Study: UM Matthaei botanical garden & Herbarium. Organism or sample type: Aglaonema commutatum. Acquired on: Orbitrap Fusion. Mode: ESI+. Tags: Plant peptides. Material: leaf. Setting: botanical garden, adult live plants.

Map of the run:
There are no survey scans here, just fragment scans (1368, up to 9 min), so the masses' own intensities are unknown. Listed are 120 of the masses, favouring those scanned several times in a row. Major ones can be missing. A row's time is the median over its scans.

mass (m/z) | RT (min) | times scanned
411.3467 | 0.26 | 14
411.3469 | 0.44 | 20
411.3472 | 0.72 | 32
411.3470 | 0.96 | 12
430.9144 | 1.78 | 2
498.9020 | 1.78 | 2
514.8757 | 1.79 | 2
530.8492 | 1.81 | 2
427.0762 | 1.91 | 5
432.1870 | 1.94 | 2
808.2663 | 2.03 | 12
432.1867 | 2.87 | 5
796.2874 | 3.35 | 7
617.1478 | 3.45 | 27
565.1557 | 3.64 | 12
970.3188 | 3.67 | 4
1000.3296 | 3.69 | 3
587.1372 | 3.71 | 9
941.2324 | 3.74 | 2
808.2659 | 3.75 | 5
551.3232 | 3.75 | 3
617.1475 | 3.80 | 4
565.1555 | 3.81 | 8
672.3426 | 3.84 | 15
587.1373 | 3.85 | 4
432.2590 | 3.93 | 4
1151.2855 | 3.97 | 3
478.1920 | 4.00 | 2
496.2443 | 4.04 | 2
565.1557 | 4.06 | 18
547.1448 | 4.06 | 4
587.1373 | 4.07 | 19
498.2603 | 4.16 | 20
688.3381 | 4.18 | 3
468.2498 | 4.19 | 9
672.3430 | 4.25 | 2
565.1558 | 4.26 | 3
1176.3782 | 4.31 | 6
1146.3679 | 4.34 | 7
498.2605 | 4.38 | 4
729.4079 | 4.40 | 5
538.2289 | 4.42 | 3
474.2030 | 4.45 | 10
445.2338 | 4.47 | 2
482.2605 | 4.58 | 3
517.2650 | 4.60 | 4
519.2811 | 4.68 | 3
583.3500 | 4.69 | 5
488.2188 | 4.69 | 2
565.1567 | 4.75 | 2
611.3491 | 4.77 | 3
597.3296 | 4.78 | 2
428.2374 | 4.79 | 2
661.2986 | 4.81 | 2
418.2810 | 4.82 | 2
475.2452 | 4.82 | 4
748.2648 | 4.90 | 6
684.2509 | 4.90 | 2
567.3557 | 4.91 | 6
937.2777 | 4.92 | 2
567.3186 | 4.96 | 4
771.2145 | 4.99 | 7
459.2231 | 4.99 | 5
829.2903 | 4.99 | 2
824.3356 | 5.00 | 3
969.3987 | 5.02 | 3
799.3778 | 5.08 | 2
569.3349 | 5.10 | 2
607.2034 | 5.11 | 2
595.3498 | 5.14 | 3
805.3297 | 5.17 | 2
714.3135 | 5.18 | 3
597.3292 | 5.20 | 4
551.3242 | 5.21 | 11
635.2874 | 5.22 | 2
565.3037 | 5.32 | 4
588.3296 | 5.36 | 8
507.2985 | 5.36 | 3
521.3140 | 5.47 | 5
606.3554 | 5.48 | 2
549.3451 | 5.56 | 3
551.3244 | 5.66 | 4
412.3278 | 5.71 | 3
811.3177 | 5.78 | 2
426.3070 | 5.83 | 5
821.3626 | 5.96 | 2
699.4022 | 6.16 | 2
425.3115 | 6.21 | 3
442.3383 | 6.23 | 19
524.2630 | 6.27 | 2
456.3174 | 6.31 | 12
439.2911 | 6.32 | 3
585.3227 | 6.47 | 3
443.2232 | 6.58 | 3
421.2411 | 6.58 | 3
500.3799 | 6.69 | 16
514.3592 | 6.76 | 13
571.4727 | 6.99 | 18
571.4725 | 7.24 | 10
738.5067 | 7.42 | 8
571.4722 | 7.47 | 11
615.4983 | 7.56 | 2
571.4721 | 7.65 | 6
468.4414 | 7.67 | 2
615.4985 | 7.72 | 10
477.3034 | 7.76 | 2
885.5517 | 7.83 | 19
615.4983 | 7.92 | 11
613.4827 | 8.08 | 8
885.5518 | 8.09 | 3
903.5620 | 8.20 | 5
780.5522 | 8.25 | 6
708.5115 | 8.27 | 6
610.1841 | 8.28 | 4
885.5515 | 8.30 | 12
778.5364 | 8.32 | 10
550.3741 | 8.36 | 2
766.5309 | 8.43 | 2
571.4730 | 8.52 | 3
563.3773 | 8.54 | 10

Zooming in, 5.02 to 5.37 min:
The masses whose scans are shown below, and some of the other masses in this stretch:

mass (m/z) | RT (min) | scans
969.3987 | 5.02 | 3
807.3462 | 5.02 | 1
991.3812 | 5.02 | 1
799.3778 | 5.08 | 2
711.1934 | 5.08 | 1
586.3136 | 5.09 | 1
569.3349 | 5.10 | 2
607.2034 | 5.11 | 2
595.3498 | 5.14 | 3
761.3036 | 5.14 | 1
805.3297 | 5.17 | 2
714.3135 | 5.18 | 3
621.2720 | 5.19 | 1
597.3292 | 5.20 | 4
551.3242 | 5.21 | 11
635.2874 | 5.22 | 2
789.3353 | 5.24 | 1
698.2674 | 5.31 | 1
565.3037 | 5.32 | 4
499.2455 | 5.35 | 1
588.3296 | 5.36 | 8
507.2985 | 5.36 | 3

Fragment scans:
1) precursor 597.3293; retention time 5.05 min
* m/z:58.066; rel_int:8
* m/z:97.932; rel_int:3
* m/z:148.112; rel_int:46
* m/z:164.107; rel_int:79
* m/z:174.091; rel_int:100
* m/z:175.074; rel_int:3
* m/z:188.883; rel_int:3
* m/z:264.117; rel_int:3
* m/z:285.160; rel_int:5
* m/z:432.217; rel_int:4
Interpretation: Likely formula C32H44N4O7 ([M+H]+, ion C32H45N4O7+). Estimated probability 0.79. Likely class: Carboxylic acids and derivatives. A better scan would help confirm this.
Fragment ions: 285.160 C17H21N2O2+; 174.091 C11H12NO+; 164.107 C10H14NO+; 148.112 C10H14N+; 58.066 C3H8N+

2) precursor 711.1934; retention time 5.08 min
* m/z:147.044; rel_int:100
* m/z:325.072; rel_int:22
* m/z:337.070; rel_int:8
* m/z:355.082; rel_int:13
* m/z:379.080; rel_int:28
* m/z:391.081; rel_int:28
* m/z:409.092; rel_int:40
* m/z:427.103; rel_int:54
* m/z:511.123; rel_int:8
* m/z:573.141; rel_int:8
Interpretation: Likely formula C35H34O16 ([M+H]+, ion C35H35O16+). Estimated probability 0.92. Likely class: Flavonoids. A better scan would help confirm this.
Fragment ions: 573.141 C31H25O11+; 511.123 C26H23O11+; 427.103 C22H19O9+; 409.092 C22H17O8+; 391.081 C22H15O7+; 379.080 C21H15O7+; 355.082 C19H15O7+; 337.070 C19H13O6+; 325.072 C18H13O6+; 147.044 C9H7O2+

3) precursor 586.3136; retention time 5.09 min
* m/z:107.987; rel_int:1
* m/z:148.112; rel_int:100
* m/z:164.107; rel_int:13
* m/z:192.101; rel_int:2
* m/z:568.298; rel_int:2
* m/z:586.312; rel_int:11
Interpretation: Best ion formula, uncertain: C32H40N7O4+. Estimated probability 0.51.
Fragment ions: 586.312 precursor; 164.107 C10H14NO+; 148.112 C10H14N+

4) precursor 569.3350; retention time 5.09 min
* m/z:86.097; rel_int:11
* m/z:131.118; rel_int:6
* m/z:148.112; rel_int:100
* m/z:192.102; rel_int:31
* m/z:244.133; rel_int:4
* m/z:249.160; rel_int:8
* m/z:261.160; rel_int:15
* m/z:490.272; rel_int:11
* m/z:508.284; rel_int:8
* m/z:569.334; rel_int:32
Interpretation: Best ion formula, uncertain: C29H46N4NaO6+. Another ion of the same compound would help confirm this. Estimated probability 0.53.
Fragment ions: 569.334 precursor; 261.160 C15H21N2O2+; 192.102 C11H14NO2+; 148.112 C10H14N+; 131.118 C6H15N2O+; 86.097 C5H12N+

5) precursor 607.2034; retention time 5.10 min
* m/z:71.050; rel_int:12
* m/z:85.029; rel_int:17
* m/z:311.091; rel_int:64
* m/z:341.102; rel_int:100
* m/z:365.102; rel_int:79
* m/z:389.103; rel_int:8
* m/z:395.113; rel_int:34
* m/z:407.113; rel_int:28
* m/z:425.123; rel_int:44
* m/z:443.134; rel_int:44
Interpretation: [M+H]+ of embinin (C29H34O14); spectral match. O=c1cc(-c2ccc(OC)cc2)oc2cc(OC)c(C3OC(CO)C(O)C(O)C3OC3OC(C)C(O)C(O)C3O)c(O)c12 Stereochemistry is not determined. (Phenylpropanoids and polyketides > Flavonoids).
Fragment ions: 443.134 C23H23O9+; 425.123 C23H21O8+; 395.113 C22H19O7+; 365.102 C21H17O6+; 341.102 C19H17O6+; 311.091 C18H15O5+; 85.029 C4H5O2+; 71.050 C4H7O+

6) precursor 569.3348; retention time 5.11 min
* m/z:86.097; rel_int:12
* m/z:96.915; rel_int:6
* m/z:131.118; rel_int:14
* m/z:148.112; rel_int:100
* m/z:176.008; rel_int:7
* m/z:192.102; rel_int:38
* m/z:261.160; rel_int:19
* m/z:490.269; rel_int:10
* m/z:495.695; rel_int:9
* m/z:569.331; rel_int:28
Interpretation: By mass alone: 148.112 C10H14N+, 86.097 C5H12N+.

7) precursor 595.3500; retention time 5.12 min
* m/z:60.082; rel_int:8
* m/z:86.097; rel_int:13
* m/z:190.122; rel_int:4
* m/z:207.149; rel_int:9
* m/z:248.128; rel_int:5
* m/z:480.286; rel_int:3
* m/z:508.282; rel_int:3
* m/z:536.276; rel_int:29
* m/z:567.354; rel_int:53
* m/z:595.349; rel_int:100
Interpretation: Best ion formula, uncertain: C33H47N4O6+. Estimated probability 0.51.
Fragment ions: 595.349 precursor; 567.354 C32H47N4O5+; 536.276 C30H38N3O6+; 508.282 C29H38N3O5+; 480.286 C28H38N3O4+; 248.128 C14H18NO3+; 207.149 C12H19N2O+; 190.122 C12H16NO+; 86.097 C5H12N+; 60.082 C3H10N+

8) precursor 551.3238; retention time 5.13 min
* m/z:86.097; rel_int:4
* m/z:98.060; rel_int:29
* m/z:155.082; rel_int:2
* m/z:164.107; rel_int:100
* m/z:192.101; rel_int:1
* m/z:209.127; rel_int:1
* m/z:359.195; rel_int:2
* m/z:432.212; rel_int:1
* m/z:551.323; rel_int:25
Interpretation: Best ion formula, uncertain: C31H43N4O5+. Estimated probability 0.67. Likely class: Carboxylic acids and derivatives.
Fragment ions: 551.323 precursor; 164.107 C10H14NO+; 98.060 C5H8NO+

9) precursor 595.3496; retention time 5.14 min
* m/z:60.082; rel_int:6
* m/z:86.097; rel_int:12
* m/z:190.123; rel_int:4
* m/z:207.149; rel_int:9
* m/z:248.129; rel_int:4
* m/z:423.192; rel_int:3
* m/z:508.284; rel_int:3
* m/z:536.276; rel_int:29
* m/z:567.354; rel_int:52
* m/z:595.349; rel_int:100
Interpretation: Best ion formula, uncertain: C33H47N4O6+. Estimated probability 0.51.
Fragment ions: 595.349 precursor; 567.354 C32H47N4O5+; 536.276 C30H38N3O6+; 423.192 C24H27N2O5+; 248.129 C14H18NO3+; 207.149 C12H19N2O+; 190.123 C12H16NO+; 86.097 C5H12N+; 60.082 C3H10N+

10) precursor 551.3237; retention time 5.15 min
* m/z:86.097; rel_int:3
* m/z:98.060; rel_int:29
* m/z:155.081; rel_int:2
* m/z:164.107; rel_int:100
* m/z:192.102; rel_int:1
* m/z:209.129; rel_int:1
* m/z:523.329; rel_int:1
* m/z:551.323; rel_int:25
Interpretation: Best ion formula, uncertain: C31H43N4O5+. Estimated probability 0.67. Likely class: Carboxylic acids and derivatives.
Fragment ions: 551.323 precursor; 164.107 C10H14NO+; 98.060 C5H8NO+

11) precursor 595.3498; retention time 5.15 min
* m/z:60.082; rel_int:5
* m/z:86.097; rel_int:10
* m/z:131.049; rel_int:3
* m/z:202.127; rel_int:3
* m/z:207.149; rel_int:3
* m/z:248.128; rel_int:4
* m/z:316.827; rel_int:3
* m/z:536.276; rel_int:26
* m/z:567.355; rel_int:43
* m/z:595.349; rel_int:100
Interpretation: Best ion formula, uncertain: C33H47N4O6+. Estimated probability 0.51.
Fragment ions: 595.349 precursor; 567.355 C32H47N4O5+; 536.276 C30H38N3O6+; 248.128 C14H18NO3+; 207.149 C12H19N2O+; 131.049 C9H7O+; 86.097 C5H12N+; 60.082 C3H10N+

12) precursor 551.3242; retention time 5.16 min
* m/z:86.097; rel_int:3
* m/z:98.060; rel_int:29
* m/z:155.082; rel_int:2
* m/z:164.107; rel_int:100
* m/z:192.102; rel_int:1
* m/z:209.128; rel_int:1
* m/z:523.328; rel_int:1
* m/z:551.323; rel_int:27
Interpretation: Best ion formula, uncertain: C31H43N4O5+. Estimated probability 0.67. Likely class: Carboxylic acids and derivatives.
Fragment ions: 551.323 precursor; 164.107 C10H14NO+; 98.060 C5H8NO+

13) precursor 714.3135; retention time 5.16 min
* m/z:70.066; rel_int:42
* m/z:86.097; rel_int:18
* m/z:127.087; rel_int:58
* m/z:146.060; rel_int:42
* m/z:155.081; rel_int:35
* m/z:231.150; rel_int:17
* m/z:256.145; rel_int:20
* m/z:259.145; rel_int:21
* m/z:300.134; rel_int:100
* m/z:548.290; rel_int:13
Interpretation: By mass alone: 127.087 C6H11N2O+, 86.097 C5H12N+, 70.066 C4H8N+. Possible markers: 86.097 (leucine or isoleucine immonium), 70.066 (proline immonium).

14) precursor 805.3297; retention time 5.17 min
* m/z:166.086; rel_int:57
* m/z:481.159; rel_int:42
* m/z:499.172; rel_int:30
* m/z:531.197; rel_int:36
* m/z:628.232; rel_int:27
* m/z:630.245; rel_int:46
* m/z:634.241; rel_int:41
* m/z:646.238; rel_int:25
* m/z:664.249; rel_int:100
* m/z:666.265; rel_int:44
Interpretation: [M+H]+ of C41H48N4O13; a weak lead is Ep-PxB-5, C=CC1=C(C)C(=Cc2[nH]c(C3c4[nH]c(Cc5[nH]c(C=O)c(C)c5CCOC5OC(CO)C(O)C(O)C5O)c(C)c4C(=O)C3C(=O)OC)c(CCC(=O)O)c2C)NC1=O or something close to it. A better scan would help confirm this. Estimated probability 0.55.
Fragment ions: 666.265 C34H40N3O11+; 664.249 C34H38N3O11+; 646.238 C34H36N3O10+; 630.245 C34H36N3O9+; 531.197 C26H31N2O10+; 499.172 C25H27N2O9+; 166.086 C9H12NO2+

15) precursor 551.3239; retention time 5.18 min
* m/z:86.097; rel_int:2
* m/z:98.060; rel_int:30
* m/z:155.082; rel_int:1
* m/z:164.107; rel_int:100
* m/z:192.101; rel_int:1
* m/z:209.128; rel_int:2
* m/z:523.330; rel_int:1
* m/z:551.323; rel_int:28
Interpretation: Best ion formula, uncertain: C31H43N4O5+. Estimated probability 0.67. Likely class: Carboxylic acids and derivatives.
Fragment ions: 551.323 precursor; 164.107 C10H14NO+; 98.060 C5H8NO+

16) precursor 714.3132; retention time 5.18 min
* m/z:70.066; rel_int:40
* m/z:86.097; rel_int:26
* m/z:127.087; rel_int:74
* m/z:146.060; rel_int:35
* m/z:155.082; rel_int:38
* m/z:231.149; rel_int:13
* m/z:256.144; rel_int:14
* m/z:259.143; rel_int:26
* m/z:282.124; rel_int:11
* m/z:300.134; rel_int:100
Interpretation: By mass alone: 155.082 C7H11N2O2+, 86.097 C5H12N+, 70.066 C4H8N+. Possible markers: 86.097 (leucine or isoleucine immonium), 70.066 (proline immonium).

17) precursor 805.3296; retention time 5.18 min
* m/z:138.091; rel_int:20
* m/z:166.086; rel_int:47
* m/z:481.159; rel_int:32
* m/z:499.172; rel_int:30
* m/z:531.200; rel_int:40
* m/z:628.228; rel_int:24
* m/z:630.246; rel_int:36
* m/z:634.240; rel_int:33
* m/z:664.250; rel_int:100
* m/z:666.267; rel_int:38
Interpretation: Likely formula C41H48N4O13 ([M+H]+, ion C41H49N4O13+). Estimated probability 0.85. Likely class: Tetrapyrroles and derivatives. A better scan would help confirm this.
Fragment ions: 664.250 C34H38N3O11+; 628.228 C34H34N3O9+; 499.172 C25H27N2O9+; 166.086 C9H12NO2+; 138.091 C8H12NO+

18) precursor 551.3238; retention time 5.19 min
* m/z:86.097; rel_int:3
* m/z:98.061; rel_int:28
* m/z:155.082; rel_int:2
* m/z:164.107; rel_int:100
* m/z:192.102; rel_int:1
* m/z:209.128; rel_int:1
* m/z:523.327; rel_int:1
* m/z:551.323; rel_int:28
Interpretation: Best ion formula, uncertain: C31H43N4O5+. Estimated probability 0.67. Likely class: Carboxylic acids and derivatives.
Fragment ions: 551.323 precursor; 164.107 C10H14NO+; 98.061 C5H8NO+

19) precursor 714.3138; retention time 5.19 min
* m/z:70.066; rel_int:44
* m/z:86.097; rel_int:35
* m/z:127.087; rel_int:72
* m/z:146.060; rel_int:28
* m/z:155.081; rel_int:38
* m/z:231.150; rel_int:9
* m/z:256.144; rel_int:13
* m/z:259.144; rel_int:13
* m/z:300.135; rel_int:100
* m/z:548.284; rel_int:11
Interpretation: By mass alone: 127.087 C6H11N2O+, 86.097 C5H12N+, 70.066 C4H8N+. Possible markers: 86.097 (leucine or isoleucine immonium), 70.066 (proline immonium).

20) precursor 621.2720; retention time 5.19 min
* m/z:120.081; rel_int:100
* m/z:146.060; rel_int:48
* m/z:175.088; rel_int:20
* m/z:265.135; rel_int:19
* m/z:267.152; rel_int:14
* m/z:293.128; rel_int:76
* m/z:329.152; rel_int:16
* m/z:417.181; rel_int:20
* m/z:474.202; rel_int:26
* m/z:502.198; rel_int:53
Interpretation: Ion formula C36H37N4O6+; adduct and structure open. Estimated probability 0.98. Likely class: Carboxylic acids and derivatives.
Fragment ions: 502.198 C28H28N3O6+; 474.202 C27H28N3O5+; 417.181 C25H25N2O4+; 293.128 C18H17N2O2+; 265.135 C17H17N2O+; 175.088 C10H11N2O+; 146.060 C9H8NO+; 120.081 C8H10N+

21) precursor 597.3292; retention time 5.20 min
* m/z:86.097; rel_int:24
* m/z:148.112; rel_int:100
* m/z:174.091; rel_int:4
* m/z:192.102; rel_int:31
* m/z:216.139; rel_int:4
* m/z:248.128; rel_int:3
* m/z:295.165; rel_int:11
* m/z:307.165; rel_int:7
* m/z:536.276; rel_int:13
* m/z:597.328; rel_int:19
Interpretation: Likely formula C32H44N4O7 ([M+H]+, ion C32H45N4O7+). Estimated probability 0.95. Likely class: Carboxylic acids and derivatives.
Fragment ions: 597.328 precursor; 536.276 C30H38N3O6+; 307.165 C16H23N2O4+; 295.165 C15H23N2O4+; 192.102 C11H14NO2+; 174.091 C11H12NO+; 148.112 C10H14N+; 86.097 C5H12N+

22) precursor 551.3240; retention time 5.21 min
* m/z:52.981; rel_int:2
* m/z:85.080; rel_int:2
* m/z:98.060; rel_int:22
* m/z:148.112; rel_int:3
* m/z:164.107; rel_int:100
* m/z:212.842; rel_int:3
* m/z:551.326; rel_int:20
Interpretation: Best ion formula, uncertain: C30H47O9+. A better scan would help confirm this. Some main peaks are unassigned, so the spectrum may be mixed.

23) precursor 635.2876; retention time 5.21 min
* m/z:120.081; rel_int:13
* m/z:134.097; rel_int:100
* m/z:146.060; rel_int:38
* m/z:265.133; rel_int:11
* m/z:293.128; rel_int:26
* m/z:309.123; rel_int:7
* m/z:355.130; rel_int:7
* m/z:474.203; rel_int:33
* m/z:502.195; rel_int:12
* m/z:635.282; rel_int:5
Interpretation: Comes out with scan 1, and together they fit one molecule, C32H44N4O7, as [M+H]+ there and [M+K]+ here. From this scan alone: Likely formula C37H38N4O6 ([M+H]+, ion C37H39N4O6+). Estimated probability 0.95. Likely class: Carboxylic acids and derivatives.
Fragment ions: 635.282 precursor; 502.195 C28H28N3O6+; 474.203 C27H28N3O5+; 355.130 C19H19N2O5+; 309.123 C18H17N2O3+; 293.128 C18H17N2O2+; 265.133 C17H17N2O+; 146.060 C9H8NO+; 134.097 C9H12N+; 120.081 C8H10N+

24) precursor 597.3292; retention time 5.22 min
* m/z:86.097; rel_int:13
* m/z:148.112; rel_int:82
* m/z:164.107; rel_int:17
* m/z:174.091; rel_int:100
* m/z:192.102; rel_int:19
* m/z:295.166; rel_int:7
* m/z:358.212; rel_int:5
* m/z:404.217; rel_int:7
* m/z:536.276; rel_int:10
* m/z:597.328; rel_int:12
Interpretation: Likely formula C32H44N4O7 ([M+H]+, ion C32H45N4O7+). Estimated probability 0.88. Likely class: Carboxylic acids and derivatives. A better scan would help confirm this.
Fragment ions: 597.328 precursor; 536.276 C30H38N3O6+; 404.217 C21H30N3O5+; 358.212 C20H28N3O3+; 295.166 C15H23N2O4+; 192.102 C11H14NO2+; 174.091 C11H12NO+; 164.107 C10H14NO+; 148.112 C10H14N+; 86.097 C5H12N+

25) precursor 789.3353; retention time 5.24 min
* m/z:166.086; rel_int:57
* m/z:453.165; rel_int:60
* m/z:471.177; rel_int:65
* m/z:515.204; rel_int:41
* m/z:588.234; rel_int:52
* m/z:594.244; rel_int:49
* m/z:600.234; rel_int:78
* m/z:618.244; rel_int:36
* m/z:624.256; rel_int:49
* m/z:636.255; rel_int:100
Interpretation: Likely formula C41H48N4O12 ([M+H]+, ion C41H49N4O12+). Estimated probability 0.98. Likely class: Tetrapyrroles and derivatives.
Fragment ions: 636.255 C33H38N3O10+; 618.244 C33H36N3O9+; 600.234 C33H34N3O8+; 594.244 C31H36N3O9+; 588.234 C32H34N3O8+; 471.177 C24H27N2O8+; 453.165 C24H25N2O7+; 166.086 C9H12NO2+

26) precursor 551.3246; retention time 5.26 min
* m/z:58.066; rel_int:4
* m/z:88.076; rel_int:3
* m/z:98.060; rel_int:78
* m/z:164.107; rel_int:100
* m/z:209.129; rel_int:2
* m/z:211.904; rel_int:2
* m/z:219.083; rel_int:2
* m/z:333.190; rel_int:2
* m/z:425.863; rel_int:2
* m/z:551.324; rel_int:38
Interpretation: Best ion formula, uncertain: C31H43N4O5+. Estimated probability 0.67. Likely class: Carboxylic acids and derivatives.
Fragment ions: 551.324 precursor; 164.107 C10H14NO+; 98.060 C5H8NO+; 58.066 C3H8N+

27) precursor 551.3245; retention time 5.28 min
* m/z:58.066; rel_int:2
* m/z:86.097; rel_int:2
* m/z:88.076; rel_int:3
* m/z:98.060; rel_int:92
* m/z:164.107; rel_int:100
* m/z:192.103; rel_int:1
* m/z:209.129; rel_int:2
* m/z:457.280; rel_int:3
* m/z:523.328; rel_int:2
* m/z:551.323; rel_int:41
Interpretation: Best ion formula, uncertain: C31H43N4O5+. Estimated probability 0.67. Likely class: Carboxylic acids and derivatives.
Fragment ions: 551.323 precursor; 164.107 C10H14NO+; 98.060 C5H8NO+

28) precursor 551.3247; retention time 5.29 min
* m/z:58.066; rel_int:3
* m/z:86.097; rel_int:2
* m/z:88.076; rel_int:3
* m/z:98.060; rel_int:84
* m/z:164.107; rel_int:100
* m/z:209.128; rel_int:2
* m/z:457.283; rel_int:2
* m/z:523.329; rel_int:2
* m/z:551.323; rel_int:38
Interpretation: Best ion formula, uncertain: C31H43N4O5+. Estimated probability 0.67. Likely class: Carboxylic acids and derivatives.
Fragment ions: 551.323 precursor; 164.107 C10H14NO+; 98.060 C5H8NO+

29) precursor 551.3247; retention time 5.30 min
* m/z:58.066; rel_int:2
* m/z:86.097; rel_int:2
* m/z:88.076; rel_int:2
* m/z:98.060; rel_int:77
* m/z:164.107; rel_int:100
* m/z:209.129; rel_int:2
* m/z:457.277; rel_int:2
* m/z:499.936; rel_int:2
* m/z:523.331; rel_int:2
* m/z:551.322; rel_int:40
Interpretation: Best ion formula, uncertain: C31H43N4O5+. Estimated probability 0.67. Likely class: Carboxylic acids and derivatives.
Fragment ions: 551.322 precursor; 164.107 C10H14NO+; 98.060 C5H8NO+

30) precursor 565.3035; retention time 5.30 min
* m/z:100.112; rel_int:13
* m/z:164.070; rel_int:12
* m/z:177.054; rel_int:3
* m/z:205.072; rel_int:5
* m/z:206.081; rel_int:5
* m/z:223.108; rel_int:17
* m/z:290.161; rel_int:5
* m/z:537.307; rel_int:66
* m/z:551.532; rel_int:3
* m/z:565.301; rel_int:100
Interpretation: Precursor loses CO to 537.307. By mass alone: 100.112 C6H14N+.

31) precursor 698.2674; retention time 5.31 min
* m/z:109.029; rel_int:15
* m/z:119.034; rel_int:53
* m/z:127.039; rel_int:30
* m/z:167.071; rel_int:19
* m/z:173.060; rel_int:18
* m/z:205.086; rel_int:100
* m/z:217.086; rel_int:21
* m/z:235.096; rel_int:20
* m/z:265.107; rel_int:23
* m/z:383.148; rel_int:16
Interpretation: Likely formula C32H40O16 ([M+NH4]+, ion C32H44NO16+). Estimated probability 1.00. Likely class: Lignan glycosides.
Ranked candidates for C32H40O16 [M+NH4]+: COC(=O)CC(=O)OCC1OC(Oc2c(OC)cc(C3OCC4C(c5cc(OC)c(O)c(OC)c5)OCC34)cc2OC)C(O)C(O)C1O (in silico): 0.13; none of these: 0.87
Fragment ions: 383.148 C22H23O6+; 265.107 C14H17O5+; 235.096 C13H15O4+; 217.086 C13H13O3+; 205.086 C12H13O3+; 173.060 C11H9O2+; 167.071 C9H11O3+; 127.039 C6H7O3+; 119.034 C4H7O4+; 109.029 C6H5O2+

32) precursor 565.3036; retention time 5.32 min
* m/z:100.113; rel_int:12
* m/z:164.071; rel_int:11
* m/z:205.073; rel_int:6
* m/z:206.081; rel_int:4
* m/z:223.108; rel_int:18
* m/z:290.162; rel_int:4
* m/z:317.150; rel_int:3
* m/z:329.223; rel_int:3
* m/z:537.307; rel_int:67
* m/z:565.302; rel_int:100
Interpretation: Precursor loses CO to 537.307. By mass alone: 100.113 C6H14N+.

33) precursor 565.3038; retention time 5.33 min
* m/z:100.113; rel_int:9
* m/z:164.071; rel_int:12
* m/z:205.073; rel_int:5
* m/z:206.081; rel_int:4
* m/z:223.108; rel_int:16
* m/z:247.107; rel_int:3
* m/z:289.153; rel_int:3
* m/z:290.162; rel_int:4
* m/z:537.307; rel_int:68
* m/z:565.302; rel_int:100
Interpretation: Precursor loses CO to 537.307. By mass alone: 100.113 C6H14N+.

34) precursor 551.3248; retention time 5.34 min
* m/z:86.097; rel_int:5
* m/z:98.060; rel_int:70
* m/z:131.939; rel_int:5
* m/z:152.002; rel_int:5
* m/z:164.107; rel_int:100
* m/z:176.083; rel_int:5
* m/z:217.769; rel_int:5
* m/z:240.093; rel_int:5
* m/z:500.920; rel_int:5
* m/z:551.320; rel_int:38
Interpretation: Best ion formula, uncertain: C31H43N4O5+. Estimated probability 0.67. Likely class: Carboxylic acids and derivatives.
Fragment ions: 551.320 precursor; 164.107 C10H14NO+; 98.060 C5H8NO+; 86.097 C5H12N+

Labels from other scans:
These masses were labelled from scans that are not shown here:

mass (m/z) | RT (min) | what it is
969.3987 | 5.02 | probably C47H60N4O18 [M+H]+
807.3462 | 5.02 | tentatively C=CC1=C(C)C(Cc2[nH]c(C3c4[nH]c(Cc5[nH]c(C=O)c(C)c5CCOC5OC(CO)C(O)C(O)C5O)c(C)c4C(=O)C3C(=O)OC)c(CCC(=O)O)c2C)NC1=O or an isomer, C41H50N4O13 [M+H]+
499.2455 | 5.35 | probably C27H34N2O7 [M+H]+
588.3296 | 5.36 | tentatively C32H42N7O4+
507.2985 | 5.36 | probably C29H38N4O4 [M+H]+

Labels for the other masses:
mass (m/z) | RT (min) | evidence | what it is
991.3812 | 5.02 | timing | probably [M+Na]+ of the molecule that gives 969.3987 (C47H60N4O18)
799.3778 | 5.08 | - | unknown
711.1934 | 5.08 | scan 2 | probably C35H34O16 [M+H]+
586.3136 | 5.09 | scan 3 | tentatively C32H40N7O4+
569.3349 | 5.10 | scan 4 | tentatively C29H46N4NaO6+
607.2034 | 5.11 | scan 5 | putatively embinin or an isomer, C29H34O14 [M+H]+
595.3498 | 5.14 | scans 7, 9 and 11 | tentatively C33H47N4O6+
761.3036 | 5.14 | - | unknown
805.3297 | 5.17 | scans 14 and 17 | tentatively Ep-PxB-5 or an isomer, C41H48N4O13 [M+H]+
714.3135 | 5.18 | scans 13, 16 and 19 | unknown
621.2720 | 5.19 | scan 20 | C36H37N4O6+
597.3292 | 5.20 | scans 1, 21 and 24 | probably C32H44N4O7 [M+H]+
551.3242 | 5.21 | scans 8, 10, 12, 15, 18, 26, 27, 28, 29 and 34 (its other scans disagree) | tentatively C31H43N4O5+
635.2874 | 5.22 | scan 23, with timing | probably C37H38N4O6 [M+H]+, though it may just be [M+K]+ of the molecule that gives 597.3292 (C32H44N4O7)
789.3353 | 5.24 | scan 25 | probably C41H48N4O12 [M+H]+
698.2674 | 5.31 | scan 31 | probably C32H40O16 [M+NH4]+
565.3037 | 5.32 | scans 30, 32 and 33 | unknown

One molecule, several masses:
- At 5.02 min, 2 masses probably come from one molecule, C47H60N4O18: 969.3987 [M+H]+ and 991.3812 [M+Na]+.